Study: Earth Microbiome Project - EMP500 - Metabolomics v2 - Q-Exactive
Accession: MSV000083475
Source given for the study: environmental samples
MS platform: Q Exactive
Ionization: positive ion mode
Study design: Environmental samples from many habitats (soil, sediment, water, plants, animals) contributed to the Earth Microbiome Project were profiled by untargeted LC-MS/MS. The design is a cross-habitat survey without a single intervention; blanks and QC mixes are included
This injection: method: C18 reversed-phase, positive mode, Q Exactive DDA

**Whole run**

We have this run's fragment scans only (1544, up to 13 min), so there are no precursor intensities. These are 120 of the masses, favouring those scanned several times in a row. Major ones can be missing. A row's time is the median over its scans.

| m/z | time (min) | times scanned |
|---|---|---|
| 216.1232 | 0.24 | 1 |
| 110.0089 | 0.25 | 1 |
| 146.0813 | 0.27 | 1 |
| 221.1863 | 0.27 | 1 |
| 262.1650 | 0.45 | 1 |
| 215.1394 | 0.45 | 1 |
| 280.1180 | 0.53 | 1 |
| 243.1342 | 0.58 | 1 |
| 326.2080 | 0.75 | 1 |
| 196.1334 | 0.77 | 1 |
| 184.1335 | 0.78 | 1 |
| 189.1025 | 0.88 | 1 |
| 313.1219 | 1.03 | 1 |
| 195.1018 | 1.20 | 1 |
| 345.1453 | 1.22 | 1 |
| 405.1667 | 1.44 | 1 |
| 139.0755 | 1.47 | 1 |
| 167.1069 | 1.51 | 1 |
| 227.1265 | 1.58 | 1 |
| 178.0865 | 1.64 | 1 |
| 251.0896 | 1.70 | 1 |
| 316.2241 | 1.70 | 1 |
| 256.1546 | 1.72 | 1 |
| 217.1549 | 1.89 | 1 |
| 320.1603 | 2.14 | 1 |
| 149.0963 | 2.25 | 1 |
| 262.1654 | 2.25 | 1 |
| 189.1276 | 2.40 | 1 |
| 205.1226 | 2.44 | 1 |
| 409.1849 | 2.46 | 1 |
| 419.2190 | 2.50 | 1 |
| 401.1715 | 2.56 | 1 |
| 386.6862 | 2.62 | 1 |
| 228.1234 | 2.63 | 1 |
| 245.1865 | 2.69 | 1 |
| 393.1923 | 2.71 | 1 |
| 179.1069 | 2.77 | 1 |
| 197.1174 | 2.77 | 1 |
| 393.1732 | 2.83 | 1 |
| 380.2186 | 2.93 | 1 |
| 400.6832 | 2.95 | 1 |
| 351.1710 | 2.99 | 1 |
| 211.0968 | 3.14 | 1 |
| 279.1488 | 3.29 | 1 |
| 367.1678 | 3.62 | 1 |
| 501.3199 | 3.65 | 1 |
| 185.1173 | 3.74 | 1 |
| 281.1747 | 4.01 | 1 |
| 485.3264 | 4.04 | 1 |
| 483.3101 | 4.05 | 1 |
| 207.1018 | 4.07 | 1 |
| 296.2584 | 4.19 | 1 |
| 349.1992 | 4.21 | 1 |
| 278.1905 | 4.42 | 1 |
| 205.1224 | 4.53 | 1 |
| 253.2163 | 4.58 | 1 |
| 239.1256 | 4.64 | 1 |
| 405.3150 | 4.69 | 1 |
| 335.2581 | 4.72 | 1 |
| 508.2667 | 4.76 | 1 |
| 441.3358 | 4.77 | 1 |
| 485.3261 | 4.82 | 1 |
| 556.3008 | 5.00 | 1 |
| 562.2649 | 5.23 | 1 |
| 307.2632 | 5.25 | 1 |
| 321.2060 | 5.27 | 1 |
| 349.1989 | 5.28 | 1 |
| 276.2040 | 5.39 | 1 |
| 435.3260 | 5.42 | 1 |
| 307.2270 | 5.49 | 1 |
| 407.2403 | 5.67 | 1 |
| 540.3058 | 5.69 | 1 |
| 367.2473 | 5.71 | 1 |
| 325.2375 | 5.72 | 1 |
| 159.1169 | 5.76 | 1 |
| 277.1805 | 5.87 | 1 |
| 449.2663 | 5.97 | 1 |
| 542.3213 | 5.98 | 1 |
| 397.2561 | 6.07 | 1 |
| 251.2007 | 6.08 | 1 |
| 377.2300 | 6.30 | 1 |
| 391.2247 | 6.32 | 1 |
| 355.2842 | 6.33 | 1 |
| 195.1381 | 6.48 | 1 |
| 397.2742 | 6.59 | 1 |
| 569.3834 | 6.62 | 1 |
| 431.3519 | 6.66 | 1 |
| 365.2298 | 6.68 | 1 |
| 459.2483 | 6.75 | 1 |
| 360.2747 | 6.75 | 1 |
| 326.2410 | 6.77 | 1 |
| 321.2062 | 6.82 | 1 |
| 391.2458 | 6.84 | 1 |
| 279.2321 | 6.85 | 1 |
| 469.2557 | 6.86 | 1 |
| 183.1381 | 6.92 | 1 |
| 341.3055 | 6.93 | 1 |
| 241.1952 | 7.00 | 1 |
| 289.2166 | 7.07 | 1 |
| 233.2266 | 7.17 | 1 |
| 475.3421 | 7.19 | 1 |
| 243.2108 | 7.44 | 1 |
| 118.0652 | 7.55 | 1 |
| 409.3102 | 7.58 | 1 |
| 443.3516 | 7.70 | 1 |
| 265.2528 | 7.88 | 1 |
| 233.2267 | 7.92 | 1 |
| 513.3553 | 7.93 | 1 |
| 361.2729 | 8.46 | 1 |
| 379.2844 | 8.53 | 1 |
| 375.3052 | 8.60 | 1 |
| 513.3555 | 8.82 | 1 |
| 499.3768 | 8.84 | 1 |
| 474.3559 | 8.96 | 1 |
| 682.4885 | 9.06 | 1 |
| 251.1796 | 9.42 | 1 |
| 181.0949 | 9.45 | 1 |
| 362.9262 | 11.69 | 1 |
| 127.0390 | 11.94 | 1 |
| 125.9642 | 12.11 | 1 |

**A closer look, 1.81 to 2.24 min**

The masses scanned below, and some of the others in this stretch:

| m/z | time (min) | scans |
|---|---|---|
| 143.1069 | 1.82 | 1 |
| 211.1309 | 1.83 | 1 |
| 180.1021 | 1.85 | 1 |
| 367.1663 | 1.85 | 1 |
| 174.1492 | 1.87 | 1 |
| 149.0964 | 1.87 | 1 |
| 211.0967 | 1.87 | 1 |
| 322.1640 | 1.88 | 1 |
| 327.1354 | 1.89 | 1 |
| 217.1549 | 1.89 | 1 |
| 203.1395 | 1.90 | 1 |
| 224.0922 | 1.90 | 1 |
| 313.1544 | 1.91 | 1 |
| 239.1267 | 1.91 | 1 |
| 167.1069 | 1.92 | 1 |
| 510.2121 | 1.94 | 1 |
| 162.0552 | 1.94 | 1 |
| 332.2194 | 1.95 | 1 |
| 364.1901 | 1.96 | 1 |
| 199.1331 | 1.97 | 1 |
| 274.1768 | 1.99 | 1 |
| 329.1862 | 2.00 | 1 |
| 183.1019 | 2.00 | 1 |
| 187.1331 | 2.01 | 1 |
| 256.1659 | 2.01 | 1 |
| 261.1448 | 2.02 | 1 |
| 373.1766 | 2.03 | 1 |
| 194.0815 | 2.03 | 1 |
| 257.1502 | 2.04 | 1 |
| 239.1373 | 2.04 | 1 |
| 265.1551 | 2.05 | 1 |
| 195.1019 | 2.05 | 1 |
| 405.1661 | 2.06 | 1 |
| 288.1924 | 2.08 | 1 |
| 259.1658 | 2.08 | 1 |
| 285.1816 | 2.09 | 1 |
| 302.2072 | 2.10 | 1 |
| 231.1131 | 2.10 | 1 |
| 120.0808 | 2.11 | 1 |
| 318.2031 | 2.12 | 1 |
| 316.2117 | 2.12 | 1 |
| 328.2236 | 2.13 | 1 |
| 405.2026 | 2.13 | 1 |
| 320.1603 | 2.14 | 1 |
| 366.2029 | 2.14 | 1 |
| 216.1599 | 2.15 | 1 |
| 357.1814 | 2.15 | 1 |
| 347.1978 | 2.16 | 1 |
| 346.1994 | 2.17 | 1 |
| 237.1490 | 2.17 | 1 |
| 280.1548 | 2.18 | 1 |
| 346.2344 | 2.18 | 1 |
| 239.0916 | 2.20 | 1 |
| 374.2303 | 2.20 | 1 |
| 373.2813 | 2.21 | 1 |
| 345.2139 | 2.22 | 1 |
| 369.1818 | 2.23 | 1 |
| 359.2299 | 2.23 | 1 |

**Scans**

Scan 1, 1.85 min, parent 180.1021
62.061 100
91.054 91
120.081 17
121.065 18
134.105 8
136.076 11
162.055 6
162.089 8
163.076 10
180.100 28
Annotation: Likely formula C10H13NO2 ([M+H]+, ion C10H14NO2+). Estimated probability 0.96.
Ranked candidates for C10H13NO2 [M+H]+:
2-aminoethyl 2-phenylacetate, NCCOC(=O)Cc1ccccc1, p=0.43
N-(2-hydroxyethyl)-2-phenylacetamide, O=C(Cc1ccccc1)NCCO, p=0.05
none of these, p=0.52
Fragment ions:
62.061 = C2H8NO+
91.054 = C7H7+
120.081 = C8H10N+
121.065 = C8H9O+
136.076 = C8H10NO+
163.076 = C10H11O2+
180.100 = precursor

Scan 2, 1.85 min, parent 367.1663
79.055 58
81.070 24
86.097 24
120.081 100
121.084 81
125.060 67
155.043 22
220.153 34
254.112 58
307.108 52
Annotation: Low-mass fragments fit 125.060 C7H9O2+, 120.081 C8H10N+, 86.097 C5H12N+, 81.070 C6H9+, 79.055 C6H7+. Commonly read as 120.081 (phenylalanine immonium), 86.097 (leucine or isoleucine immonium), though other structures fit.

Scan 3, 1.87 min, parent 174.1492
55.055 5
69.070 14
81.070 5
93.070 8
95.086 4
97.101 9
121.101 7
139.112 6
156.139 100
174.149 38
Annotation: Tentatively 9-aminononanoic acid, NCCCCCCCCC(=O)O (C9H19NO2, [M+H]+). Estimated probability 0.68.
Ranked candidates for C9H19NO2 [M+H]+:
9-aminononanoic acid, NCCCCCCCCC(=O)O, p=0.68
none of these, p=0.32
Fragment ions:
55.055 = C4H7+
69.070 = C5H9+
81.070 = C6H9+
93.070 = C7H9+
95.086 = C7H11+
97.101 = C7H13+
139.112 = C9H15O+
156.139 = C9H18NO+
174.149 = precursor

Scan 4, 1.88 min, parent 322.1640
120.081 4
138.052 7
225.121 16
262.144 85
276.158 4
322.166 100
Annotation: Tentative composition C17H24NO5+. Estimated probability 0.76.
Fragment ions:
120.081 = C8H10N+
262.144 = C15H20NO3+
322.166 = precursor

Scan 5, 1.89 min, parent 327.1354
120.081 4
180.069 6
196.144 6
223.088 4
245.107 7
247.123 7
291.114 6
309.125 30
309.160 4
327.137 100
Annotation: Neutral losses: H2O to 309.125, 2 H2O to 291.114. Low-mass fragments fit 120.081 C8H10N+.

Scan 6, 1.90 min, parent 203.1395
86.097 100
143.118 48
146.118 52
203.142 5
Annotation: Tentatively methyl (2S)-2-[(2-aminoacetyl)amino]-4-methylpentanoate, COC(=O)C(CC(C)C)NC(=O)CN or a related isomer (C9H18N2O3, [M+H]+). Estimated probability 0.66.
Fragment ions:
86.097 = C5H12N+
143.118 = C7H15N2O+
146.118 = C7H16NO2+

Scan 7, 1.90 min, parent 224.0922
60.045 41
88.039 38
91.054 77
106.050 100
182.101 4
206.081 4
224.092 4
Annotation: Likely formula C11H13NO4 ([M+H]+, ion C11H14NO4+). Estimated probability 0.99. Likely class: Carboxylic acids and derivatives.
Ranked candidates for C11H13NO4 [M+H]+:
phenylacetylserine, O=C(Cc1ccccc1)NC(CO)C(=O)O, p=0.23
none of these, p=0.77
Fragment ions:
60.045 = C2H6NO+
88.039 = C3H6NO2+
91.054 = C7H7+
106.050 = C3H8NO3+
206.081 = C11H12NO3+
224.092 = precursor

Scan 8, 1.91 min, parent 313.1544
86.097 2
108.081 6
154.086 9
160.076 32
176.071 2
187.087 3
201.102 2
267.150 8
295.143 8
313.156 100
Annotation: Ion formula C18H21N2O3+; adduct and structure open. Estimated probability 0.99.
Fragment ions:
86.097 = C5H12N+
108.081 = C7H10N+
154.086 = C8H12NO2+
160.076 = C10H10NO+
176.071 = C10H10NO2+
187.087 = C11H11N2O+
201.102 = C12H13N2O+
267.150 = C17H19N2O+
295.143 = C18H19N2O2+
313.156 = precursor

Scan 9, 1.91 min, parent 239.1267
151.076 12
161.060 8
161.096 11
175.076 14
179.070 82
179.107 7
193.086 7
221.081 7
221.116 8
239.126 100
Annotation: Neutral losses: H2O to 221.116. Low-mass fragments fit 151.076 C9H11O2+.

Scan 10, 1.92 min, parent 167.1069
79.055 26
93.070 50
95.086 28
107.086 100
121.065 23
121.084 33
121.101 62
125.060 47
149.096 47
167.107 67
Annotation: Ion formula C10H15O2+; adduct and structure open. Estimated probability 1.00.
Fragment ions:
79.055 = C6H7+
93.070 = C7H9+
95.086 = C7H11+
107.086 = C8H11+
121.065 = C8H9O+
125.060 = C7H9O2+
149.096 = C10H13O+
167.107 = precursor

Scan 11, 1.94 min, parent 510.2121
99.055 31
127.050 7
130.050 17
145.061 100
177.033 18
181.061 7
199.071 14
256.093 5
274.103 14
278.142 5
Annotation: Formula candidates: C20H36N3O10S+ 0.13. Low-mass fragments fit 145.061 C5H9N2O3+, 130.050 C5H8NO3+, 127.050 C5H7N2O2+, 99.055 C4H7N2O+.

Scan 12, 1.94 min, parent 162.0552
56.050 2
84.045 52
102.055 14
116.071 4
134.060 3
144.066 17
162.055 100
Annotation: Ion formula C9H8NO2+; adduct and structure open.

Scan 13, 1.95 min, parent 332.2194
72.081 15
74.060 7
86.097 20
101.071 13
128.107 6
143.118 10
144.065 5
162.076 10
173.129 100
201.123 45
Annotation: Likely formula C15H29N3O5 ([M+H]+, ion C15H30N3O5+). Estimated probability 0.95.
Ranked candidates for C15H29N3O5 [M+H]+:
Thr-Val-Leu, CC(C)CC(NC(=O)C(NC(=O)C(N)C(C)O)C(C)C)C(=O)O, p=0.20
Thr-Val-Ile, CCC(C)C(NC(=O)C(NC(=O)C(N)C(C)O)C(C)C)C(=O)O, p=0.14
none of these, p=0.66
Fragment ions:
72.081 = C4H10N+
74.060 = C3H8NO+
86.097 = C5H12N+
101.071 = C4H9N2O+
128.107 = C7H14NO+
143.118 = C7H15N2O+
144.065 = C6H10NO3+
162.076 = C6H12NO4+
173.129 = C8H17N2O2+
201.123 = C9H17N2O3+

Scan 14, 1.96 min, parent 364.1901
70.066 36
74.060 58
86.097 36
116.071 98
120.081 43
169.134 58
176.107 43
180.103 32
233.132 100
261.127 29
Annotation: Formula candidates: C15H30N3O5S+ 0.53. Top candidate: [M+H]+ of C15H29N3O5S. Assuming C15H30N3O5S+: fragment formulas: 261.127 C11H21N2O3S+, 233.132 C10H21N2O2S+, 180.103 C10H14NO2+, 176.107 C11H14NO+, 169.134 C9H17N2O+, 120.081 C8H10N+, 116.071 C5H10NO2+, 86.097 C5H12N+, 74.060 C3H8NO+, 70.066 C4H8N+.

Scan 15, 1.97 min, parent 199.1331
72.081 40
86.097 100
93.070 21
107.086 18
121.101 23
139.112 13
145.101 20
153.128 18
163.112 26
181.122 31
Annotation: Neutral losses: H2O to 181.122, 2 H2O to 163.112, CH2O2 to 153.128, 3 H2O to 145.101. Low-mass fragments fit 153.128 C10H17O+, 139.112 C9H15O+, 107.086 C8H11+, 93.070 C7H9+.

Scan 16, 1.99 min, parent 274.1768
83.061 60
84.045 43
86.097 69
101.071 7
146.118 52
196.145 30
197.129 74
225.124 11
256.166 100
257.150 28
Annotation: Likely formula C12H23N3O4 ([M+H]+, ion C12H24N3O4+). Estimated probability 1.00.
Ranked candidates for C12H23N3O4 [M+H]+:
COC(=O)C(CC(C)C)NC(=O)C(N)CCC(N)=O (in silico), p=0.18
none of these, p=0.82
Fragment ions:
83.061 = C4H7N2+
84.045 = C4H6NO+
86.097 = C5H12N+
101.071 = C4H9N2O+
146.118 = C7H16NO2+
196.145 = C10H18N3O+
197.129 = C10H17N2O2+
225.124 = C11H17N2O3+
256.166 = C12H22N3O3+
257.150 = C12H21N2O4+

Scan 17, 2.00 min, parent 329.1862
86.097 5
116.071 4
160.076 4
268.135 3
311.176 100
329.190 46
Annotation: Likely formula C19H24N2O3 ([M+H]+, ion C19H25N2O3+). Estimated probability 0.94.
Ranked candidates for C19H24N2O3 [M+H]+:
CC1C(CO)C2CC3c4[nH]c5ccc(O)cc5c4CC(C2CO)N31, p=0.10
CCC12CCCN3CCC(=O)c4ccccc4N(C(=O)C31)C(O)C2, p=0.06
CC=C1CN2CCC3(O)c4ccccc4N4C(CO)C1CC2C43O (in silico), p=0.03
none of these, p=0.81
Fragment ions:
86.097 = C5H12N+
116.071 = C5H10NO2+
160.076 = C10H10NO+
311.176 = C19H23N2O2+
329.190 = precursor

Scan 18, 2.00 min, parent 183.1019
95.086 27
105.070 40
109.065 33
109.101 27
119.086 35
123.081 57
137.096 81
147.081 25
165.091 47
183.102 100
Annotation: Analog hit: Dihydroactinidiolide | CC1(C)CCCC2(C)OC(=O)C=C12 | [M+H]+ | delta +1.9793 | +O -CH2. Ion C10H15O3+, neutral C10H14O3. Treat the relationship as a lead only.
Fragment ions:
95.086 = C7H11+
105.070 = C8H9+
109.065 = C7H9O+
109.101 = C8H13+
119.086 = C9H11+
123.081 = C8H11O+
137.096 = C9H13O+
147.081 = C10H11O+
165.091 = C10H13O2+
183.102 = precursor

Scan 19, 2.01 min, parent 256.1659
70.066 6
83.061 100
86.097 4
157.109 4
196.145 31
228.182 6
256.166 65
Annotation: Appears at about the same time as scan 16, and the two masses fit one molecule, C12H23N3O4, as [M+H]+ there and [M+H-H2O]+ here. That would make the ion C12H22N3O3+.
Fragment ions:
70.066 = C4H8N+
83.061 = C4H7N2+
196.145 = C10H18N3O+
256.166 = precursor

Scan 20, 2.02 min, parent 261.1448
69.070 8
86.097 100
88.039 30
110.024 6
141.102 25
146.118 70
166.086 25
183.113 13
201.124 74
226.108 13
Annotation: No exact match. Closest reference: aspartylleucine, CC(C)CC(NC(=O)C(N)CC(=O)O)C(=O)O ([M+H]+ 247.1288), shifted by +14.0157 (+CH2). Formula C11H20N2O5, [M+H]+. Reads as one more CH2 (methylated form or homolog). The formula is firmer than the structure.
Fragment ions:
69.070 = C5H9+
86.097 = C5H12N+
88.039 = C3H6NO2+
110.024 = C5H4NO2+
141.102 = C7H13N2O+
146.118 = C7H16NO2+
166.086 = C9H12NO2+
183.113 = C9H15N2O2+
201.124 = C9H17N2O3+
226.108 = C11H16NO4+

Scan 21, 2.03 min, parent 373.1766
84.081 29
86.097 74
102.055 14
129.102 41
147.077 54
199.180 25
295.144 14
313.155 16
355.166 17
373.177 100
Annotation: Formula candidates: C20H25N2O5+ 0.75. Top candidate: [M+H]+ of C20H24N2O5. Assuming C20H25N2O5+: assigned product ions: 355.166 C20H23N2O4+, 313.155 C18H21N2O3+, 295.144 C18H19N2O2+, 147.077 C5H11N2O3+, 129.102 C6H13N2O+, 102.055 C4H8NO2+, 86.097 C5H12N+, 84.081 C5H10N+. Neutral losses: H2O to 355.166, C2H4O2 to 313.155.

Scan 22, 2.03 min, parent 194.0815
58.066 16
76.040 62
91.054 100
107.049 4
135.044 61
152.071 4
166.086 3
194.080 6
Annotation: C10H11NO3, seen as [M+H]+; assigned to Phenylacetylglycine, O=C(O)CNC(=O)Cc1ccccc1. Estimated probability 0.92. Likely class: Carboxylic acids and derivatives.
Ranked candidates for C10H11NO3 [M+H]+:
Phenylacetylglycine, O=C(O)CNC(=O)Cc1ccccc1, p=0.92
none of these, p=0.08
Fragment ions:
58.066 = C3H8N+
76.040 = C2H6NO2+
91.054 = C7H7+ benzyl/tropylium
135.044 = C8H7O2+
152.071 = C8H10NO2+
194.080 = precursor

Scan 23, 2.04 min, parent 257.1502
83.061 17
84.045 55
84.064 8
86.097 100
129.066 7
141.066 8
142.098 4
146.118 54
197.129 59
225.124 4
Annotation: Appears at about the same time as scan 16, and the two masses fit one molecule, C12H23N3O4, as [M+H]+ there and [M+H-NH3]+ here. The ion is then C12H21N2O4+.
Ranked candidates for C12H20N2O4 [M+H]+:
Pyroglutamylleucine methyl ester, COC(=O)C(CC(C)C)NC(=O)C1CCC(=O)N1, p=0.18
none of these, p=0.82
Fragment ions:
83.061 = C4H7N2+
84.045 = C4H6NO+
86.097 = C5H12N+
129.066 = C5H9N2O2+
141.066 = C6H9N2O2+
146.118 = C7H16NO2+
197.129 = C10H17N2O2+
225.124 = C11H17N2O3+

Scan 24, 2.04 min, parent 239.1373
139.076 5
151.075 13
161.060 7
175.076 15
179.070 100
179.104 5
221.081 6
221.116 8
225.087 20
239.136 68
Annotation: Tentative composition C10H20N2NaO3+. Another ion of the same compound would help confirm this. Much of the strong signal is not assigned to this ion.

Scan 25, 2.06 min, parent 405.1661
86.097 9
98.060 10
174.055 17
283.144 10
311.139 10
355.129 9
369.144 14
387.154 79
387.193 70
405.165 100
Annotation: Tentative composition C20H25N2O7+. Estimated probability 0.53.
Fragment ions:
86.097 = C5H12N+
98.060 = C5H8NO+
174.055 = C10H8NO2+
283.144 = C17H19N2O2+
311.139 = C18H19N2O3+
355.129 = C19H19N2O5+
369.144 = C20H21N2O5+
387.154 = C20H23N2O6+
405.165 = precursor

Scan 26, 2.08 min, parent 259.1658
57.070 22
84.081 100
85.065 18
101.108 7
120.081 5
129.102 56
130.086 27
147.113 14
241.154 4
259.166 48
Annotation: Level 3: related to the [M+H]+ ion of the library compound, CCCC=CC(=O)NC(CCCCN)C(=O)O, with +O (+15.9949 Da). Ion C12H23N2O4+, neutral C12H22N2O4. Probably an extra oxygen (hydroxylated or oxidized form); the site is not known. The scaffold is a hypothesis.
Fragment ions:
84.081 = C5H10N+
85.065 = C5H9O+
101.108 = C5H13N2+
129.102 = C6H13N2O+
130.086 = C6H12NO2+
241.154 = C12H21N2O3+
259.166 = precursor

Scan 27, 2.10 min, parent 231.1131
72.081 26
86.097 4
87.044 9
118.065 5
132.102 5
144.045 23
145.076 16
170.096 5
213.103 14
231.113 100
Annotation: Ion formula C13H15N2O2+; adduct and structure open. Estimated probability 0.99.
Fragment ions:
72.081 = C4H10N+
87.044 = C4H7O2+
118.065 = C8H8N+
144.045 = C9H6NO+
145.076 = C9H9N2+
170.096 = C12H12N+
213.103 = C13H13N2O+
231.113 = precursor

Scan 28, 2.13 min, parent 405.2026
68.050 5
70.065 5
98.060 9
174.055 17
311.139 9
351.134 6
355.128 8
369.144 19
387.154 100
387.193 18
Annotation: Neutral losses: H2O to 387.193. Low-mass fragments fit 98.060 C5H8NO+, 70.065 C4H8N+, 68.050 C4H6N+.

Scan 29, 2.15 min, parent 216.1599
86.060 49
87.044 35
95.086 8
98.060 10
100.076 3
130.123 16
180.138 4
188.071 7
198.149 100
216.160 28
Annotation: Likely formula C11H21NO3 ([M+H]+, ion C11H22NO3+). Estimated probability 0.93.
Fragment ions:
86.060 = C4H8NO+
87.044 = C4H7O2+
95.086 = C7H11+
98.060 = C5H8NO+
130.123 = C7H16NO+
180.138 = C11H18NO+
198.149 = C11H20NO2+
216.160 = precursor

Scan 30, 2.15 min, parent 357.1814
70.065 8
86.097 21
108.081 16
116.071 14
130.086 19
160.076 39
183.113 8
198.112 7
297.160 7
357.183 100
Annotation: Tentative composition C20H25N2O4+. Estimated probability 0.67.
Fragment ions:
70.065 = C4H8N+
86.097 = C5H12N+
108.081 = C7H10N+
116.071 = C5H10NO2+
130.086 = C6H12NO2+
160.076 = C10H10NO+
183.113 = C9H15N2O2+
198.112 = C10H16NO3+
297.160 = C18H21N2O2+
357.183 = precursor

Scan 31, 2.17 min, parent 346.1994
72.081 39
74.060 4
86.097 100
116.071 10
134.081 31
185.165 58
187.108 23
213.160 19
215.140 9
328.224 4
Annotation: Low-mass fragments fit 134.081 C5H12NO3+, 116.071 C5H10NO2+, 86.097 C5H12N+, 72.081 C4H10N+. Commonly read as 86.097 (leucine or isoleucine immonium), though other structures fit.

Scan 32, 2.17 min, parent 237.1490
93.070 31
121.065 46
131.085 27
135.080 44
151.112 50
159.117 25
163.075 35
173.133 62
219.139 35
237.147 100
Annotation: Neutral losses: H2O to 219.139, CH2O2 + H2O to 173.133. Low-mass fragments fit 173.133 C13H17+, 159.117 C12H15+, 151.112 C10H15O+, 135.080 C9H11O+, 131.085 C10H11+, 121.065 C8H9O+, 93.070 C7H9+.

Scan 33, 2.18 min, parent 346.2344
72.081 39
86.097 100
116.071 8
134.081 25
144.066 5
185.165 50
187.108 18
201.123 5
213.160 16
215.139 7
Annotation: Likely formula C16H31N3O5 ([M+H]+, ion C16H32N3O5+). Estimated probability 0.98.
Fragment ions:
72.081 = C4H10N+
86.097 = C5H12N+
116.071 = C5H10NO2+
134.081 = C5H12NO3+
144.066 = C6H10NO3+
185.165 = C10H21N2O+
187.108 = C8H15N2O3+
201.123 = C9H17N2O3+
213.160 = C11H21N2O2+
215.139 = C10H19N2O3+

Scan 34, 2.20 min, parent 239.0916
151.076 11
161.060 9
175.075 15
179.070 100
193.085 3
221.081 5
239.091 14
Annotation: Likely formula C12H14O5 ([M+H]+, ion C12H15O5+). Estimated probability 0.72.
Fragment ions:
151.076 = C9H11O2+
161.060 = C10H9O2+
175.075 = C11H11O2+
179.070 = C10H11O3+
221.081 = C12H13O4+
239.091 = precursor

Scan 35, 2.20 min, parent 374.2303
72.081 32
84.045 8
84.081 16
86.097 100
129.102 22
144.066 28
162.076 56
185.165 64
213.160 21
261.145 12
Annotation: Likely formula C17H31N3O6 ([M+H]+, ion C17H32N3O6+). Estimated probability 0.97.
Fragment ions:
72.081 = C4H10N+
84.045 = C4H6NO+
84.081 = C5H10N+
86.097 = C5H12N+
129.102 = C6H13N2O+
144.066 = C6H10NO3+
162.076 = C6H12NO4+
185.165 = C10H21N2O+
213.160 = C11H21N2O2+
261.145 = C11H21N2O5+

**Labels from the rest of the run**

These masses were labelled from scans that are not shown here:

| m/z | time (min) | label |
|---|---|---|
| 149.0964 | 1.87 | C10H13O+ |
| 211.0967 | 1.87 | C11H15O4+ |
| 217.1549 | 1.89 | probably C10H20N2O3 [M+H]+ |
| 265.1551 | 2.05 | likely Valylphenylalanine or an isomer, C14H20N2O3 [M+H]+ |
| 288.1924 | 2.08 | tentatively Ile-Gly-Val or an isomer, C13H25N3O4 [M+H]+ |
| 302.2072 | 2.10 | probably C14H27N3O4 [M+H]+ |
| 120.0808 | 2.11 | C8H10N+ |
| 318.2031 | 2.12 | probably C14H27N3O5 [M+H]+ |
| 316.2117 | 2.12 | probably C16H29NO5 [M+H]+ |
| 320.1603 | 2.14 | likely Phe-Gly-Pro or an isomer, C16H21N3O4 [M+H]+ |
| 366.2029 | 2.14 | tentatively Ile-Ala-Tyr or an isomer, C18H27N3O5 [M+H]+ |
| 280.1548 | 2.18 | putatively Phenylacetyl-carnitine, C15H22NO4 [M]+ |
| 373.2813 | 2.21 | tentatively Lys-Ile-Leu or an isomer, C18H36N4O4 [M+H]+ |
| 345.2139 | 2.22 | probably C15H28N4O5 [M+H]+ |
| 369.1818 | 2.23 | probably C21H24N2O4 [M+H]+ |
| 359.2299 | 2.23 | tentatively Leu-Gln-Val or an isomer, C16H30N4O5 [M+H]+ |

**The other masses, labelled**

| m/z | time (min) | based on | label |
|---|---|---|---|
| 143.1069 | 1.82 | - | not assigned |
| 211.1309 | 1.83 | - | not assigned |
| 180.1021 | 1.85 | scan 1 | probably C10H13NO2 [M+H]+ |
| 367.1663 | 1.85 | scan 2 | not assigned |
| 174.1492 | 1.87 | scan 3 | tentatively 9-aminononanoic acid, C9H19NO2 [M+H]+ |
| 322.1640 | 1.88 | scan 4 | tentatively C17H24NO5+ |
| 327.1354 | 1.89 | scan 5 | not assigned |
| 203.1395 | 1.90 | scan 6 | tentatively methyl (2S)-2-[(2-aminoacetyl)amino]-4-methylpentanoate or an isomer, C9H18N2O3 [M+H]+ |
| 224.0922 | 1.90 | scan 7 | probably C11H13NO4 [M+H]+ |
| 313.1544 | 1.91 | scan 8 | C18H21N2O3+ |
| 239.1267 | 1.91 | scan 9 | not assigned |
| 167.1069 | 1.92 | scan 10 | C10H15O2+ |
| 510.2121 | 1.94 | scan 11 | not assigned |
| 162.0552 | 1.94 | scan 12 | probably C9H8NO2+ |
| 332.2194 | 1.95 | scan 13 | probably C15H29N3O5 [M+H]+ |
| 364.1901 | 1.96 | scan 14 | not assigned |
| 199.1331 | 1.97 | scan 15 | not assigned |
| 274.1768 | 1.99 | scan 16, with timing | probably [M+NH4]+ of the molecule that gives 257.1502 (C12H20N2O4) |
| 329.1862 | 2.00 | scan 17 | probably C19H24N2O3 [M+H]+ |
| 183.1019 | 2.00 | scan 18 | probably C10H14O3 [M+H]+ |
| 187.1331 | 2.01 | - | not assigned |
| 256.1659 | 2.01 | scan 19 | probably C12H22N3O3+ |
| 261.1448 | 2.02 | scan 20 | probably C11H20N2O5 [M+H]+ |
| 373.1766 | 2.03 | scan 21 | not assigned |
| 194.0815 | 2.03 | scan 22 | Phenylacetylglycine, C10H11NO3 [M+H]+ |
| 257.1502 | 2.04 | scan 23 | probably C12H20N2O4 [M+H]+ |
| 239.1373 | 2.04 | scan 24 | tentatively C10H20N2NaO3+ (the spectrum may be mixed) |
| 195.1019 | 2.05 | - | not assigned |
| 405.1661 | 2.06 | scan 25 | tentatively C20H25N2O7+ |
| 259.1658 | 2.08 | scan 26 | probably C12H22N2O4 [M+H]+ |
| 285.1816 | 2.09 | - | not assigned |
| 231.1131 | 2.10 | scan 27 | C13H15N2O2+ |
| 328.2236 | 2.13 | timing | probably [M+H-H2O]+ of the molecule that gives 346.2344 (C16H31N3O5) |
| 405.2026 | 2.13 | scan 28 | not assigned |
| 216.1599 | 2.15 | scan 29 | probably C11H21NO3 [M+H]+ |
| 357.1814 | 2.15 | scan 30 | tentatively C20H25N2O4+ |
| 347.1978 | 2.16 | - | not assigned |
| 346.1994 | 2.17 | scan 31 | not assigned |
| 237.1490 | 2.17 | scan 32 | not assigned |
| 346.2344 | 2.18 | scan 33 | probably C16H31N3O5 [M+H]+ |
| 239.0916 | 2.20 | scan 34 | probably C12H14O5 [M+H]+ |
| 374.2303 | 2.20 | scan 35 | probably C17H31N3O6 [M+H]+ |

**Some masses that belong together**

- At 2.04 min, 2 masses probably come from one molecule, C12H20N2O4: 257.1502 [M+H]+ and 274.1768 [M+NH4]+.
- At 2.18 min, 2 masses probably come from one molecule, C16H31N3O5: 346.2344 [M+H]+ and 328.2236 [M+H-H2O]+.